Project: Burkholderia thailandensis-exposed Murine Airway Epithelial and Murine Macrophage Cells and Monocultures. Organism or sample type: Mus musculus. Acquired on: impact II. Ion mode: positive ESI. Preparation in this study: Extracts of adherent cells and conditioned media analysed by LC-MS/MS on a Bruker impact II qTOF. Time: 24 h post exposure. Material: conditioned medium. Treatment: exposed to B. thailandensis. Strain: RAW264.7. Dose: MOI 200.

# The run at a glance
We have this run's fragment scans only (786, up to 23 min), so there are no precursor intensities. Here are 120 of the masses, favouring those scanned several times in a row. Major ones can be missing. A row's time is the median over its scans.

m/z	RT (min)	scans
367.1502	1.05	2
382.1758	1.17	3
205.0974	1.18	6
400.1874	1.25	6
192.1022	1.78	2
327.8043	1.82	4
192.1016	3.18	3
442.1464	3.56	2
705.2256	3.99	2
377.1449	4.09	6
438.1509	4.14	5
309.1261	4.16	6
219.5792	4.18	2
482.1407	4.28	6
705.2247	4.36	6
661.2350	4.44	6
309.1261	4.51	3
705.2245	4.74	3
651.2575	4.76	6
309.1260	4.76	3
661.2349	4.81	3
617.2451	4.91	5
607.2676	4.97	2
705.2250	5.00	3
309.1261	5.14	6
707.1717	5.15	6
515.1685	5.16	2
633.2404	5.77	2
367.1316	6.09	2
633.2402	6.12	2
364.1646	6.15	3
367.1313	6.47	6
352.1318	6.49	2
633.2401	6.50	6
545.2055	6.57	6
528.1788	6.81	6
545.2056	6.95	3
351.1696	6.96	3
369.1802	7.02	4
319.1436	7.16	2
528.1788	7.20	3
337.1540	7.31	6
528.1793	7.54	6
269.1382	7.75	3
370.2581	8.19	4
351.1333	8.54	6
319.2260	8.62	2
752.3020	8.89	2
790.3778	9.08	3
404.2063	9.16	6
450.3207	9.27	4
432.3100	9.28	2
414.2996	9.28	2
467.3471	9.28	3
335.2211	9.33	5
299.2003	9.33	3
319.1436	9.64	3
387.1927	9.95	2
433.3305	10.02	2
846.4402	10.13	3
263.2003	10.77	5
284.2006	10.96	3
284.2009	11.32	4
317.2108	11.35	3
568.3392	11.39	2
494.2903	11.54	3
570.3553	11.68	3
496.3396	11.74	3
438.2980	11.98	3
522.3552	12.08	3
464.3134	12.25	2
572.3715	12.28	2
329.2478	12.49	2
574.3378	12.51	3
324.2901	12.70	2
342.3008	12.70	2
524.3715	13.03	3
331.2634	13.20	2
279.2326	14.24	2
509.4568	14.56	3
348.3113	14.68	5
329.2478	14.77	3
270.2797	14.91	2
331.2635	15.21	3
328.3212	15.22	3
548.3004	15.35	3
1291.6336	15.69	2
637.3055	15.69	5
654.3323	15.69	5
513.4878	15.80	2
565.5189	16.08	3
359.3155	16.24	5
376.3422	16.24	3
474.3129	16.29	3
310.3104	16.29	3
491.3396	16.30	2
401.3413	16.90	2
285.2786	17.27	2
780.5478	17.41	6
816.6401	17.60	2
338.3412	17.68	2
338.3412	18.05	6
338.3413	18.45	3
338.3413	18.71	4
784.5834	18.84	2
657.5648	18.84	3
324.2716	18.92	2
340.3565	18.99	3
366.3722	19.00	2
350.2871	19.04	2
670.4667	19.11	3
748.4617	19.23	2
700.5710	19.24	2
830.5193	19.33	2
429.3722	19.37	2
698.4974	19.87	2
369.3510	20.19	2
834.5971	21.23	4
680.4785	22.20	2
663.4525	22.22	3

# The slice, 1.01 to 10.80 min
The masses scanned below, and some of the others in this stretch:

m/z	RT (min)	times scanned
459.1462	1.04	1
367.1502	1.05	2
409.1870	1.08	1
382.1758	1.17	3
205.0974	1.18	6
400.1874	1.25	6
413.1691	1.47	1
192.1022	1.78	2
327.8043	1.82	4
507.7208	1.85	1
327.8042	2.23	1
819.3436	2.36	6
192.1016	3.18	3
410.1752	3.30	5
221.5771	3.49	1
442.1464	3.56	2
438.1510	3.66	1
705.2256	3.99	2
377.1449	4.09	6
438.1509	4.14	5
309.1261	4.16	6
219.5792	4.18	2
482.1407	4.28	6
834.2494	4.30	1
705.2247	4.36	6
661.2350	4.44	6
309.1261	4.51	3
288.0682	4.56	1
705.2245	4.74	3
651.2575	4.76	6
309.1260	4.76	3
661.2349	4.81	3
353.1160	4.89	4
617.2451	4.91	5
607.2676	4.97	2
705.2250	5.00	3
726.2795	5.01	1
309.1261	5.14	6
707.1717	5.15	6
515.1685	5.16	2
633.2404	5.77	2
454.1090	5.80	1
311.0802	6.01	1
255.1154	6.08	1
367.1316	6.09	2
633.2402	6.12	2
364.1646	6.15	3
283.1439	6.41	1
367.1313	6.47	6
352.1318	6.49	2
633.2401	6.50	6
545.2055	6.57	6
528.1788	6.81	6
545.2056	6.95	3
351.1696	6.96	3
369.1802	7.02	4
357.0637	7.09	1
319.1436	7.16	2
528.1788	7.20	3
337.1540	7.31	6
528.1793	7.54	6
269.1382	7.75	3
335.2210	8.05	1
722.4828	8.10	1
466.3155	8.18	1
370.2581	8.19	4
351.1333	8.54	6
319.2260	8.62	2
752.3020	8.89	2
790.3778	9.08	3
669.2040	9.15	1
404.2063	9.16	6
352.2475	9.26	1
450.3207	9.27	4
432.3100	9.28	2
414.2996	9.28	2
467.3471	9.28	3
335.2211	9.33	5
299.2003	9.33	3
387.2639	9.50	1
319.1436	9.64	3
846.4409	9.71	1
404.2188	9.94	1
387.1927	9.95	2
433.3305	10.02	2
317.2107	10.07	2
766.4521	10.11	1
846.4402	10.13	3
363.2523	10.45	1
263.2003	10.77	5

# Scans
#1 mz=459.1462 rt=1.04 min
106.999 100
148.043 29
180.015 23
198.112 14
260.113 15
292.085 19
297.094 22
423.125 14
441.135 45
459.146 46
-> Mass differences fit H2O to 441.135, 2 H2O to 423.125, C6H10O5 to 297.094. Formula candidates: C16H31N2O9S2+ 0.12.

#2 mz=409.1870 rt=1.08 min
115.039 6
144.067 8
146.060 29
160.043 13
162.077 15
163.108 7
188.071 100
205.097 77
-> Ion formula C22H25N4O4+; adduct and structure open. Confidence 0.99. Class: Indoles and derivatives.
Peaks:
- 115.039 C5H7O3+
- 144.067 C6H10NO3+
- 146.060 C9H8NO+
- 162.077 C6H12NO4+
- 163.108 C6H15N2O3+
- 188.071 C11H10NO2+
- 205.097 C11H13N2O2+

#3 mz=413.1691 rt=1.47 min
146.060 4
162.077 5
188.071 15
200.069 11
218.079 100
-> Formula candidates: C22H25N2O6+ 0.16.

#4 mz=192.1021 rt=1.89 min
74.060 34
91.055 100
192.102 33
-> Ion formula C11H14NO2+; adduct and structure open. Confidence 0.99. Class: Benzene and substituted derivatives.
Peaks:
- 74.060 C3H8NO+ (loss of C8H6O)
- 91.055 C7H7+ (loss of C4H7NO2)
- 192.102 precursor

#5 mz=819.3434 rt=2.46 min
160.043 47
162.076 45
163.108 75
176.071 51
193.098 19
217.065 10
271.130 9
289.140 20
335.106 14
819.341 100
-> Low-mass fragments fit 163.108 C6H15N2O3+.

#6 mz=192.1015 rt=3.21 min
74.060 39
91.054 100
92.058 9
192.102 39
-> Ion formula C11H14NO2+; adduct and structure open. Confidence 0.99.
Peaks:
- 74.060 C3H8NO+ (loss of C8H6O)
- 91.054 C7H7+ (loss of C4H7NO2)
- 192.102 precursor

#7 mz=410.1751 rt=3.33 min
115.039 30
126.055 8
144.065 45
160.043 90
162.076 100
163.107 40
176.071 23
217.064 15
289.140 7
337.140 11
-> Likely magnesium adduct ion: MgC17H31O8Na+. Confidence 0.53.

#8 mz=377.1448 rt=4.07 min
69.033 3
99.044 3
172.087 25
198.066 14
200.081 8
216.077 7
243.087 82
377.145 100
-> [M+H]+ of Riboflavin (C17H20N4O6); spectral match. Cc1cc2nc3c(=O)[nH]c(=O)nc-3n(CC(O)C(O)C(O)CO)c2cc1C No standard was run, so an isomer is possible. Compound class: Organoheterocyclic compounds / Pteridines and derivatives.
Peaks:
- 69.033 C4H5O+
- 99.044 C5H7O2+
- 172.087 C10H10N3+
- 198.066 C11H8N3O+ (loss of C6H13NO5)
- 200.081 C11H10N3O+ (loss of C6H11NO5)
- 216.077 C11H10N3O2+ (loss of C6H11NO4)
- 377.145 precursor

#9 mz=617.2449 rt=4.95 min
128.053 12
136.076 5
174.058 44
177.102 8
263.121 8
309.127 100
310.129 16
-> Ion formula C30H41N4O6S2+; adduct and structure open. Confidence 0.96. Class: Carboxylic acids and derivatives.
Peaks:
- 128.053 C6H10NS+
- 136.076 C8H10NO+
- 174.058 C7H12NO2S+
- 177.102 C10H13N2O+
- 263.121 C14H19N2OS+

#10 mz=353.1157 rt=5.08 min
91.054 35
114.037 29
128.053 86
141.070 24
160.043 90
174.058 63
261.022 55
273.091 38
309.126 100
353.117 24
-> C16H21N2O5S+; most likely C16H20N2O5S as [M+H]+. No structure assigned. Confidence 0.92. Class: Carboxylic acids and derivatives.
Structure candidates for C16H20N2O5S [M+H]+, most likely first:
- 0.47 Benzylpenicilloic acid, CC1(C)SC(C(NC(=O)Cc2ccccc2)C(=O)O)NC1C(=O)O
- 0.13 CC1(C)C(C(=O)O)N2C(=O)C(NC(=O)Cc3ccccc3)C2[SH]1O
- 0.04 CC1(C)SCC(NC(=O)OCc2ccccc2)C(=O)NC1C(=O)O
- 0.36 none of these
Peaks:
- 91.054 C7H7+
- 114.037 C5H8NS+
- 128.053 C6H10NS+
- 141.070 C11H9+
- 160.043 C6H10NO2S+ (loss of C10H11NO3)
- 174.058 C7H12NO2S+ (loss of C9H9NO3)
- 261.022 C13H9O4S+
- 273.091 C11H17N2O4S+ (loss of C5H4O)
- 309.126 C15H21N2O3S+ (loss of CO2)
- 353.117 precursor

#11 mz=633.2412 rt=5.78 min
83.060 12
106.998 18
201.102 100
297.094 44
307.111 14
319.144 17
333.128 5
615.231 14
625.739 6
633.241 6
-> Mass differences fit H2O to 615.231. Low-mass fragments fit 83.060 C4H7N2+. Formula candidates: C38H37N2O5S+ 0.25.

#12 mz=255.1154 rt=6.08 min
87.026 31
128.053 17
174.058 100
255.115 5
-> Tentative composition C12H19N2O2S+. Confidence 0.54.
Peaks:
- 87.026 C4H7S+ (loss of C8H12N2O2)
- 128.053 C6H10NS+ (loss of C6H9NO2)
- 174.058 C7H12NO2S+ (loss of C5H7N)
- 255.115 precursor

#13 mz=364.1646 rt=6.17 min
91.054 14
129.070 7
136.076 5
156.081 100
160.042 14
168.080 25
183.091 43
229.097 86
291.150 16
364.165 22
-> C21H22N3O3+; most likely C21H21N3O3 as [M+H]+. No structure assigned. Confidence 0.92.
Structure candidates for C21H21N3O3 [M+H]+, most likely first:
- 0.22 O=C(Cc1ccccc1)NCC1NC(C(=O)O)Cc2c1[nH]c1ccccc21 (in silico)
- 0.78 none of these
Peaks:
- 91.054 C7H7+
- 129.070 C10H9+
- 136.076 C8H10NO+
- 156.081 C11H10N+
- 168.080 C12H10N+ (loss of C9H12N2O3)
- 183.091 C12H11N2+ (loss of C9H11NO3)
- 229.097 C13H13N2O2+ (loss of C8H9NO)
- 291.150 C19H19N2O+ (loss of C2H3NO2)
- 364.165 precursor

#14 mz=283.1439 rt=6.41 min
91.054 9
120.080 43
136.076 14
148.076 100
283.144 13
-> C17H19N2O2+; most likely C17H18N2O2 as [M+H]+. No structure assigned. Confidence 0.96.
Peaks:
- 91.054 C7H7+ (loss of C10H12N2O2)
- 120.080 C8H10N+ (loss of C9H9NO2)
- 136.076 C8H10NO+ (loss of C9H9NO)
- 148.076 C9H10NO+ (loss of C8H9NO)
- 283.144 precursor

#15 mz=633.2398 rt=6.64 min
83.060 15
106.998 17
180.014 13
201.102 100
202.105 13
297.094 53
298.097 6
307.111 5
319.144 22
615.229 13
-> Mass differences fit H2O to 615.229. Low-mass fragments fit 83.060 C4H7N2+.

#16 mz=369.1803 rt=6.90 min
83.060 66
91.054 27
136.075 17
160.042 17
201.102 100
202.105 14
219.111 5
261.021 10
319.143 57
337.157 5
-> C21H25N2O4+; most likely C21H24N2O4 as [M+H]+. No structure assigned. Confidence 0.87.
Peaks:
- 83.060 C4H7N2+
- 91.054 C7H7+
- 136.075 C8H10NO+
- 201.102 C12H13N2O+ (loss of C9H12O3)
- 319.143 C20H19N2O2+
- 337.157 C20H21N2O3+ (loss of CH4O)

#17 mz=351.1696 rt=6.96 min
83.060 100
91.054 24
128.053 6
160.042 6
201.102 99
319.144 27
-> Appears at about the same time as scan 16, and the two masses fit one molecule, C21H24N2O4, as [M+H]+ there and [M+H-H2O]+ here. The ion is then C21H23N2O3+.
Peaks:
- 83.060 C4H7N2+
- 91.054 C7H7+
- 201.102 C12H13N2O+ (loss of C9H10O2)
- 319.144 C20H19N2O2+ (loss of CH4O)

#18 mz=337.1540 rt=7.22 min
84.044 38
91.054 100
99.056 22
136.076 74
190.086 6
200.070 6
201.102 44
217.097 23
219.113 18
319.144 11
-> Ion formula C20H21N2O3+; adduct and structure open. Confidence 0.98.
Peaks:
- 84.044 C4H6NO+
- 91.054 C7H7+
- 99.056 C4H7N2O+
- 136.076 C8H10NO+
- 190.086 C11H12NO2+ (loss of C9H9NO)
- 200.070 C12H10NO2+ (loss of C8H11NO)
- 201.102 C12H13N2O+ (loss of C8H8O2)
- 217.097 C12H13N2O2+ (loss of C8H8O)
- 219.113 C12H15N2O2+ (loss of C8H6O)
- 319.144 C20H19N2O2+ (loss of H2O)

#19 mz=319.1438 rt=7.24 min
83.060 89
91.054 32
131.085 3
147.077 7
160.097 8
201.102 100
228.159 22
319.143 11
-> Ion formula C20H19N2O2+; adduct and structure open. Another ion of the same compound would help confirm this. Confidence 0.94.
Peaks:
- 83.060 C4H7N2+
- 91.054 C7H7+
- 201.102 C12H13N2O+ (loss of C8H6O)
- 319.143 precursor

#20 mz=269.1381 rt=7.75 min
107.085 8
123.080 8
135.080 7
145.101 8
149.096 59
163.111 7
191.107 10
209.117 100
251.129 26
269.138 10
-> Ion formula C14H21O5+; adduct and structure open. Confidence 1.00.
Peaks:
- 107.085 C8H11+ (loss of C6H10O5)
- 123.080 C8H11O+ (loss of C6H10O4)
- 135.080 C9H11O+ (loss of C5H10O4)
- 145.101 C11H13+ (loss of C3H8O5)
- 149.096 C10H13O+ (loss of C4H8O4)
- 163.111 C11H15O+ (loss of C3H6O4)
- 191.107 C12H15O2+ (loss of C2H6O3)
- 209.117 C12H17O3+ (loss of C2H4O2)
- 251.129 C14H19O4+ (loss of H2O)
- 269.138 precursor

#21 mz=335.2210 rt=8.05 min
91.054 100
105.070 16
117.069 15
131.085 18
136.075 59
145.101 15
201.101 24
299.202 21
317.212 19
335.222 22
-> C20H31O4+; most likely C20H30O4 as [M+H]+. No structure assigned. Confidence 0.74.
Peaks:
- 91.054 C7H7+
- 105.070 C8H9+
- 117.069 C9H9+
- 131.085 C10H11+
- 145.101 C11H13+ (loss of C9H18O4)
- 299.202 C20H27O2+ (loss of 2 H2O)
- 317.212 C20H29O3+ (loss of H2O)
- 335.222 precursor

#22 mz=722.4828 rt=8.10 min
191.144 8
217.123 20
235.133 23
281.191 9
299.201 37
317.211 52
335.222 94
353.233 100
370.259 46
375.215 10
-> Formula candidates: C40H68NO10+ 0.24.

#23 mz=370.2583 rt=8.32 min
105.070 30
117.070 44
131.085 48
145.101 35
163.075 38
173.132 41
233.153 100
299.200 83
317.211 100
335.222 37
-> Likely Prostaglandin E2, CCCCCC(O)C=CC1C(O)CC(=O)C1CC=CCCCC(=O)O or a close isomer (C20H32O5, [M+NH4]+). Confidence 0.87. Class: Fatty Acyls.
Structure candidates for C20H32O5 [M+NH4]+, most likely first:
- 0.33 Prostaglandin E2, CCCCCC(O)C=CC1C(O)CC(=O)C1CC=CCCCC(=O)O
- 0.06 PGI2, CCCCCC(O)C=CC1C(O)CC2OC(=CCCCC(=O)O)CC21
- 0.06 CCCCCC=CCC(O)C=CC1C(=O)CC(O)C1CCCC(=O)O
- 0.04 CCCCC(O)CC=CC1C(O)CC(=O)C1CC=CCCCC(=O)O
- 0.03 CCCCCC(O)C=CC1C(O)CC2OCC(=CCCCC(=O)O)C21
- 0.48 none of these
Peaks:
- 105.070 C8H9+
- 117.070 C9H9+
- 131.085 C10H11+
- 145.101 C11H13+
- 163.075 C10H11O2+
- 173.132 C13H17+
- 299.200 C20H27O2+
- 317.211 C20H29O3+ (loss of 2 H2O + NH3)
- 335.222 C20H31O4+ (loss of H2O + NH3)

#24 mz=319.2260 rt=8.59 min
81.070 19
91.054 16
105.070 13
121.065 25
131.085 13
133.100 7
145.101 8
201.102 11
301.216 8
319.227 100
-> Ion formula C20H31O3+; adduct and structure open. Confidence 1.00.
Peaks:
- 81.070 C6H9+
- 91.054 C7H7+
- 105.070 C8H9+
- 121.065 C8H9O+ (loss of C12H22O2)
- 131.085 C10H11+ (loss of C10H20O3)
- 133.100 C10H13+ (loss of C10H18O3)
- 145.101 C11H13+ (loss of C9H18O3)
- 301.216 C20H29O2+ (loss of H2O)
- 319.227 precursor

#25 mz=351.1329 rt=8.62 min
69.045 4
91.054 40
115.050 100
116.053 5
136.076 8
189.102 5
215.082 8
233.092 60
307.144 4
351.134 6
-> Tentative composition C20H19N2O4+. Confidence 0.74.
Peaks:
- 69.045 C3H5N2+
- 91.054 C7H7+
- 115.050 C4H7N2O2+
- 136.076 C8H10NO+
- 189.102 C11H13N2O+ (loss of C9H6O3)
- 215.082 C12H11N2O2+ (loss of C8H8O2)
- 233.092 C12H13N2O3+ (loss of C8H6O)
- 351.134 precursor

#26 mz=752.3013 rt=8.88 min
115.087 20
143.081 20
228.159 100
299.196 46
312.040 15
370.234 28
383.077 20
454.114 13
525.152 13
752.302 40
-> Low-mass fragments fit 143.081 C6H11N2O2+, 115.087 C5H11N2O+.

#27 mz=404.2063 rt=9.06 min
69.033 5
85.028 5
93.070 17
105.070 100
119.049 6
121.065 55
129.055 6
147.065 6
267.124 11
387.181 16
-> Ion formula C22H30NO6+; adduct and structure open. Confidence 1.00.
Peaks:
- 69.033 C4H5O+
- 85.028 C4H5O2+
- 93.070 C7H9+
- 105.070 C8H9+
- 119.049 C8H7O+
- 121.065 C8H9O+
- 129.055 C6H9O3+
- 147.065 C6H11O4+
- 267.124 C14H19O5+ (loss of C8H11NO)
- 387.181 C22H27O6+ (loss of NH3)

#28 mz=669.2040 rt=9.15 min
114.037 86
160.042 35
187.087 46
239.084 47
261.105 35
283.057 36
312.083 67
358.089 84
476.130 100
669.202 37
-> Tentative composition C32H37N4O8S2+. Confidence 0.59.
Structure candidates for C32H36N4O8S2 [M+H]+, most likely first:
- 0.19 CC1(C)SC2C(NC(=O)Cc3ccccc3)C(=O)N2C1C(=O)N1C(C(NC(=O)Cc2ccccc2)C(=O)O)SC(C)(C)C1C(=O)O
- 0.81 none of these
Peaks:
- 114.037 C5H8NS+
- 160.042 C6H10NO2S+
- 187.087 C11H11N2O+
- 669.202 precursor

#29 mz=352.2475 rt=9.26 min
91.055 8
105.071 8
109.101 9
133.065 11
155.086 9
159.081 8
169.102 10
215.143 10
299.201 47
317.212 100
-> Tentatively Prostaglandin J2, CCCCCC(O)C=CC1C(=O)C=CC1CC=CCCCC(=O)O (C20H30O4, [M+NH4]+). Confidence 0.67. Class: Fatty Acyls.
Structure candidates for C20H30O4 [M+NH4]+, most likely first:
- 0.67 Prostaglandin J2, CCCCCC(O)C=CC1C(=O)C=CC1CC=CCCCC(=O)O
- 0.33 none of these
Peaks:
- 91.055 C7H7+
- 109.101 C8H13+
- 133.065 C9H9O+
- 155.086 C12H11+
- 159.081 C11H11O+
- 169.102 C13H13+
- 299.201 C20H27O2+ (loss of 2 H2O + NH3)
- 317.212 C20H29O3+ (loss of H2O + NH3)

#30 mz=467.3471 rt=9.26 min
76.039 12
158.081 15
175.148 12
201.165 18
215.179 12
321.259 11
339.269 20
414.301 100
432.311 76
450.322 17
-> Formula C26H43NO5, ion [M+NH4]+. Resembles Glycoursodeoxycholic acid (CC(CCC(=O)NCC(=O)O)C1CCC2C3C(O)CC4CC(O)CCC4(C)C3CCC12C) but not peak for peak; possibly an isomer. Class: Steroids and steroid derivatives.
Peaks:
- 76.039 C2H6NO2+
- 158.081 C7H12NO3+
- 175.148 C13H19+
- 201.165 C15H21+
- 215.179 C16H23+
- 321.259 C24H33+
- 339.269 C24H35O+
- 414.301 C26H40NO3+ (loss of 2 H2O + NH3)
- 432.311 C26H42NO4+ (loss of H2O + NH3)
- 450.322 C26H44NO5+ (loss of NH3)

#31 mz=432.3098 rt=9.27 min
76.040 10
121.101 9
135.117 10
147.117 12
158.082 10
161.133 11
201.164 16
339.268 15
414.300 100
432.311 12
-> Elutes with scan 30, and together they fit one molecule, C26H43NO5, as [M+NH4]+ there and [M+H-H2O]+ here. The ion is then C26H42NO4+.
Peaks:
- 76.040 C2H6NO2+
- 121.101 C9H13+
- 135.117 C10H15+
- 147.117 C11H15+
- 158.082 C7H12NO3+
- 161.133 C12H17+
- 201.164 C15H21+
- 339.268 C24H35O+ (loss of C2H7NO3)
- 414.300 C26H40NO3+ (loss of H2O)
- 432.311 precursor

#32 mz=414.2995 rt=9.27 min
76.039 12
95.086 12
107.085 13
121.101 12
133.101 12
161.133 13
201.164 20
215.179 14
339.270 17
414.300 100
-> Comes out with scan 30, and the two masses fit one molecule, C26H43NO5, as [M+NH4]+ there and [M+H-2H2O]+ here. The ion is then C26H40NO3+.
Peaks:
- 76.039 C2H6NO2+
- 95.086 C7H11+
- 107.085 C8H11+
- 121.101 C9H13+
- 133.101 C10H13+
- 161.133 C12H17+
- 201.164 C15H21+
- 215.179 C16H23+ (loss of C10H17NO3)
- 339.270 C24H35O+ (loss of C2H5NO2)
- 414.300 precursor

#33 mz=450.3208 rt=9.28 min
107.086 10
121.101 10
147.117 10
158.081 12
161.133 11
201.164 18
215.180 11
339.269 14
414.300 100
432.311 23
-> Appears at about the same time as scan 30, and the two masses fit one molecule, C26H43NO5, as [M+NH4]+ there and [M+H]+ here. [M+H]+ of Glycoursodeoxycholic acid (C26H43NO5); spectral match. CC(CCC(=O)NCC(=O)O)C1CCC2C3C(O)CC4CC(O)CCC4(C)C3CCC12C The isomer glycodeoxycholic acid (CC(CCC(=O)NCC(=O)O)C1CCC2C3CCC4CC(O)CCC4(C)C3CC(O)C12C) fits about as well. Belongs to Lipids and lipid-like molecules / Steroids and steroid derivatives.
Peaks:
- 107.086 C8H11+
- 121.101 C9H13+
- 147.117 C11H15+
- 158.081 C7H12NO3+
- 161.133 C12H17+
- 201.164 C15H21+
- 215.180 C16H23+
- 339.269 C24H35O+
- 414.300 C26H40NO3+ (loss of 2 H2O)
- 432.311 C26H42NO4+ (loss of H2O)

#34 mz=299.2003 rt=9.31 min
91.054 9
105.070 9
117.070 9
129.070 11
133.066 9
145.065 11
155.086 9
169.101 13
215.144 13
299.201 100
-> Appears at about the same time as scan 29, and together they fit one molecule, C20H30O4, as [M+NH4]+ there and [M+H-2H2O]+ here. That would make the ion C20H27O2+.
Peaks:
- 91.054 C7H7+
- 105.070 C8H9+ (loss of C12H18O2)
- 117.070 C9H9+ (loss of C11H18O2)
- 129.070 C10H9+ (loss of C10H18O2)
- 133.066 C9H9O+ (loss of C11H18O)
- 145.065 C10H9O+ (loss of C10H18O)
- 155.086 C12H11+ (loss of C8H16O2)
- 169.101 C13H13+ (loss of C7H14O2)
- 215.144 C15H19O+ (loss of C5H8O)
- 299.201 precursor

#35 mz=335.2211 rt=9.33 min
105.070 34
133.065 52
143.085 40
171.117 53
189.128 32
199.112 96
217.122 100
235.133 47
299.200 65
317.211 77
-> Elutes with scan 29, and together they fit one molecule, C20H30O4, as [M+NH4]+ there and [M+H]+ here. That would make the ion C20H31O4+.
Peaks:
- 105.070 C8H9+
- 133.065 C9H9O+
- 143.085 C11H11+ (loss of C9H20O4)
- 171.117 C13H15+ (loss of C7H16O4)
- 189.128 C13H17O+ (loss of C7H14O3)
- 299.200 C20H27O2+ (loss of 2 H2O)
- 317.211 C20H29O3+ (loss of H2O)

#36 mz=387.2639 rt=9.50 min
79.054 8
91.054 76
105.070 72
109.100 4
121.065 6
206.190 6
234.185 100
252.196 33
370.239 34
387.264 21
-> Ion formula C23H35N2O3+; adduct and structure open. Confidence 0.94.
Peaks:
- 79.054 C6H7+
- 91.054 C7H7+
- 105.070 C8H9+
- 109.100 C8H13+
- 121.065 C8H9O+
- 206.190 C14H24N+ (loss of C9H11NO3)
- 234.185 C15H24NO+ (loss of C8H11NO2)
- 252.196 C15H26NO2+ (loss of C8H9NO)
- 370.239 C23H32NO3+ (loss of NH3)
- 387.264 precursor

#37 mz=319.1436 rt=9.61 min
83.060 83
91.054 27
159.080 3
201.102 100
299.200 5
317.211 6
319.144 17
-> Formula candidates: C20H19N2O2+ 0.78. Top candidate: [M+H]+ of C20H18N2O2. If C20H19N2O2+: fragments: 201.102 C12H13N2O+, 91.054 C7H7+, 83.060 C4H7N2+.

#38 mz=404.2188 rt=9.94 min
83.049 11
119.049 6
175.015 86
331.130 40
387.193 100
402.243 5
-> Likely metal adduct ion. Confidence 0.57.

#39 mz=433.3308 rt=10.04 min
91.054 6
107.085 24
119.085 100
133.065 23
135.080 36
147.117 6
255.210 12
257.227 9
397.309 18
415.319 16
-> Ion formula C27H45O4+; adduct and structure open. Confidence 0.96.
Peaks:
- 91.054 C7H7+
- 107.085 C8H11+
- 119.085 C9H11+
- 133.065 C9H9O+
- 135.080 C9H11O+
- 147.117 C11H15+
- 255.210 C19H27+ (loss of C8H18O4)
- 257.227 C19H29+ (loss of C8H16O4)
- 397.309 C27H41O2+ (loss of 2 H2O)
- 415.319 C27H43O3+ (loss of H2O)

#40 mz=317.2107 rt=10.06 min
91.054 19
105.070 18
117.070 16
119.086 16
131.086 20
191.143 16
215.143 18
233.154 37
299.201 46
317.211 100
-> Ion formula C20H29O3+; adduct and structure open. Confidence 1.00.
Peaks:
- 91.054 C7H7+
- 105.070 C8H9+
- 117.070 C9H9+
- 119.086 C9H11+ (loss of C11H18O3)
- 131.086 C10H11+ (loss of C10H18O3)
- 191.143 C13H19O+ (loss of C7H10O2)
- 215.143 C15H19O+ (loss of C5H10O2)
- 233.154 C15H21O2+ (loss of C5H8O)
- 299.201 C20H27O2+ (loss of H2O)
- 317.211 precursor

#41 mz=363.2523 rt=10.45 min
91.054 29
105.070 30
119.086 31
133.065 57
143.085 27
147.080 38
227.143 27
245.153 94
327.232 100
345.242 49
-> Ion formula C22H35O4+; adduct and structure open. Confidence 1.00.
Peaks:
- 91.054 C7H7+
- 105.070 C8H9+
- 119.086 C9H11+
- 133.065 C9H9O+
- 143.085 C11H11+
- 147.080 C10H11O+
- 245.153 C16H21O2+ (loss of C6H14O2)
- 327.232 C22H31O2+ (loss of 2 H2O)
- 345.242 C22H33O3+ (loss of H2O)

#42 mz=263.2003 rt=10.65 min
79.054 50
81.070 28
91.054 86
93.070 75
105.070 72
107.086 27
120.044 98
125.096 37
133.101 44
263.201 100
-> Ion formula C17H27O2+; adduct and structure open. Confidence 1.00.
Peaks:
- 79.054 C6H7+ (loss of C11H20O2)
- 81.070 C6H9+ (loss of C11H18O2)
- 91.054 C7H7+ (loss of C10H20O2)
- 93.070 C7H9+ (loss of C10H18O2)
- 105.070 C8H9+ (loss of C9H18O2)
- 107.086 C8H11+ (loss of C9H16O2)
- 125.096 C8H13O+ (loss of C9H14O)
- 133.101 C10H13+ (loss of C7H14O2)
- 263.201 precursor

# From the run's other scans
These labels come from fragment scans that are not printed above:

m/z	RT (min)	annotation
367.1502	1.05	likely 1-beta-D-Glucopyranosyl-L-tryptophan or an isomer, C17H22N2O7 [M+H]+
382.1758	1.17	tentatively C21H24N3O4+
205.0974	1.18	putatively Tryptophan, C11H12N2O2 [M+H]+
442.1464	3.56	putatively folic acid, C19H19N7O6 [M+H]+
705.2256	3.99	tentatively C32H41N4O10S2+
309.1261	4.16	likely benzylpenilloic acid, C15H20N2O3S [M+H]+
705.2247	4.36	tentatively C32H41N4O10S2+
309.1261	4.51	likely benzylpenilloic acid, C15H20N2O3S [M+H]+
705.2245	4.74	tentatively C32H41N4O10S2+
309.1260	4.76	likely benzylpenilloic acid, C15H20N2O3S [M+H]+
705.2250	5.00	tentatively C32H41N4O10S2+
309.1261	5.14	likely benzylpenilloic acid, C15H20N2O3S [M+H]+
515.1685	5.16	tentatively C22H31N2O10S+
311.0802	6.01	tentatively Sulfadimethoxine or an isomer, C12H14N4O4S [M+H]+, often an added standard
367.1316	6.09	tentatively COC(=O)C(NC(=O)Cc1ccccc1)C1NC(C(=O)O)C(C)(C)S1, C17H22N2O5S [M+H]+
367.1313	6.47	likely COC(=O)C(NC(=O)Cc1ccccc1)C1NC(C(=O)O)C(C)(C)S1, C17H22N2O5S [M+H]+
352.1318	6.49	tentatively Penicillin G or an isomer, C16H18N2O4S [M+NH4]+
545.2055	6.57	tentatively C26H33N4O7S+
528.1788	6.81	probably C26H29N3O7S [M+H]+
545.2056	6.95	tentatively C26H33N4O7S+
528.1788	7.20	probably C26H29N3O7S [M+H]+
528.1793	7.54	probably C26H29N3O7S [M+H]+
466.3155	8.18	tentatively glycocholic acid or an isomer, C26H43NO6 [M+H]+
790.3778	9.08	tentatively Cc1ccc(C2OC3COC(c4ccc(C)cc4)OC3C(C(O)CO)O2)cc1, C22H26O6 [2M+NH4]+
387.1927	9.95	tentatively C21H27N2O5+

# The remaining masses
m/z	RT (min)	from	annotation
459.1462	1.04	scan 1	unlabelled
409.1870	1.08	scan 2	C22H25N4O4+
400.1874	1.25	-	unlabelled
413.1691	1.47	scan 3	unlabelled
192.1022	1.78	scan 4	C11H14NO2+
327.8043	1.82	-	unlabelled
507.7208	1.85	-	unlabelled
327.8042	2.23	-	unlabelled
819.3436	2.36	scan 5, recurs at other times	unlabelled (perhaps background, or a peak's tail)
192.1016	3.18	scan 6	C11H14NO2+
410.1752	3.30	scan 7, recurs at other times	probably a magnesium adduct ion (perhaps background, or a peak's tail)
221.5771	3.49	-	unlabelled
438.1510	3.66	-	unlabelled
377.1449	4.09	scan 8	putatively Riboflavin, C17H20N4O6 [M+H]+
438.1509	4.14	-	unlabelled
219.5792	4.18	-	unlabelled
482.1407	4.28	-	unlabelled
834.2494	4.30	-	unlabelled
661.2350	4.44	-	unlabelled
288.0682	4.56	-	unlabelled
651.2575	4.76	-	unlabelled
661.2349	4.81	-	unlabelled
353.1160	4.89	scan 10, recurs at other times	probably C16H20N2O5S [M+H]+ (perhaps background, or a peak's tail)
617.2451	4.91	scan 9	C30H41N4O6S2+
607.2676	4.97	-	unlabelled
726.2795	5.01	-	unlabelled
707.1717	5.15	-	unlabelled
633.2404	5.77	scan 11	unlabelled
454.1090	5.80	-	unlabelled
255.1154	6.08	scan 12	tentatively C12H19N2O2S+
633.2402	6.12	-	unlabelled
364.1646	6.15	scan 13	probably C21H21N3O3 [M+H]+
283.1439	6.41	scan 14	probably C17H18N2O2 [M+H]+
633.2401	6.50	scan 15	unlabelled
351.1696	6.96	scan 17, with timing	probably [M+H-H2O]+ of the molecule that gives 369.1802 (C21H24N2O4)
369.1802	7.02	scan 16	probably C21H24N2O4 [M+H]+
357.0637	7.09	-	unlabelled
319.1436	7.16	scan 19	probably C20H19N2O2+
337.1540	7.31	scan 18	C20H21N2O3+
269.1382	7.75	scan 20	C14H21O5+
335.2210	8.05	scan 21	probably C20H30O4 [M+H]+
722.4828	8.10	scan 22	unlabelled
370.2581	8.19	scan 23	likely Prostaglandin E2 or an isomer, C20H32O5 [M+NH4]+
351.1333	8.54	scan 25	tentatively C20H19N2O4+
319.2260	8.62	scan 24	C20H31O3+
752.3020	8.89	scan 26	unlabelled
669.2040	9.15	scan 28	tentatively C32H37N4O8S2+
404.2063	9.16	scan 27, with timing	probably [M+NH4]+ of the molecule that gives 790.3778 (C22H26O6)
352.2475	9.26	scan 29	tentatively Prostaglandin J2, C20H30O4 [M+NH4]+
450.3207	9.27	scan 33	putatively Glycoursodeoxycholic acid or an isomer, C26H43NO5 [M+H]+
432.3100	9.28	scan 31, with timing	probably [M+H-H2O]+ of the molecule that gives 450.3207 (putatively Glycoursodeoxycholic acid or an isomer)
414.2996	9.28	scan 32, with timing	probably [M+H-2H2O]+ of the molecule that gives 450.3207 (putatively Glycoursodeoxycholic acid or an isomer)
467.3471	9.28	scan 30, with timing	probably [M+NH4]+ of the molecule that gives 450.3207 (putatively Glycoursodeoxycholic acid or an isomer)
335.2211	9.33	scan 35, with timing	probably [M+H]+ of the molecule that gives 352.2475 (tentatively Prostaglandin J2)
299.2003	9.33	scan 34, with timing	probably [M+H-2H2O]+ of the molecule that gives 352.2475 (tentatively Prostaglandin J2)
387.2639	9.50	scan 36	C23H35N2O3+
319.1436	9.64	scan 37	unlabelled
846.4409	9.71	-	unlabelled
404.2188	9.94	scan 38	probably a metal adduct ion
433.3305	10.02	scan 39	C27H45O4+
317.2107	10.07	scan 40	C20H29O3+
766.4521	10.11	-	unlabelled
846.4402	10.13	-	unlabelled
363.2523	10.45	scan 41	C22H35O4+
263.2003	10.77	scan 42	C17H27O2+

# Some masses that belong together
- At 7.02 min, 2 masses probably come from one molecule, C21H24N2O4: 369.1802 [M+H]+ and 351.1696 [M+H-H2O]+.
- At 9.08 min, 2 masses probably come from one molecule, tentatively Cc1ccc(C2OC3COC(c4ccc(C)cc4)OC3C(C(O)CO)O2)cc1 (C22H26O6): 790.3778 [2M+NH4]+ and 404.2063 [M+NH4]+.
- At 9.26 min, 3 masses probably come from one molecule, tentatively Prostaglandin J2 (C20H30O4): 352.2475 [M+NH4]+, 335.2211 [M+H]+ and 299.2003 [M+H-2H2O]+.
- At 9.27 min, 4 masses probably come from one molecule, putatively Glycoursodeoxycholic acid or an isomer (C26H43NO5): 450.3207 [M+H]+, 467.3471 [M+NH4]+, 432.3100 [M+H-H2O]+ and 414.2996 [M+H-2H2O]+.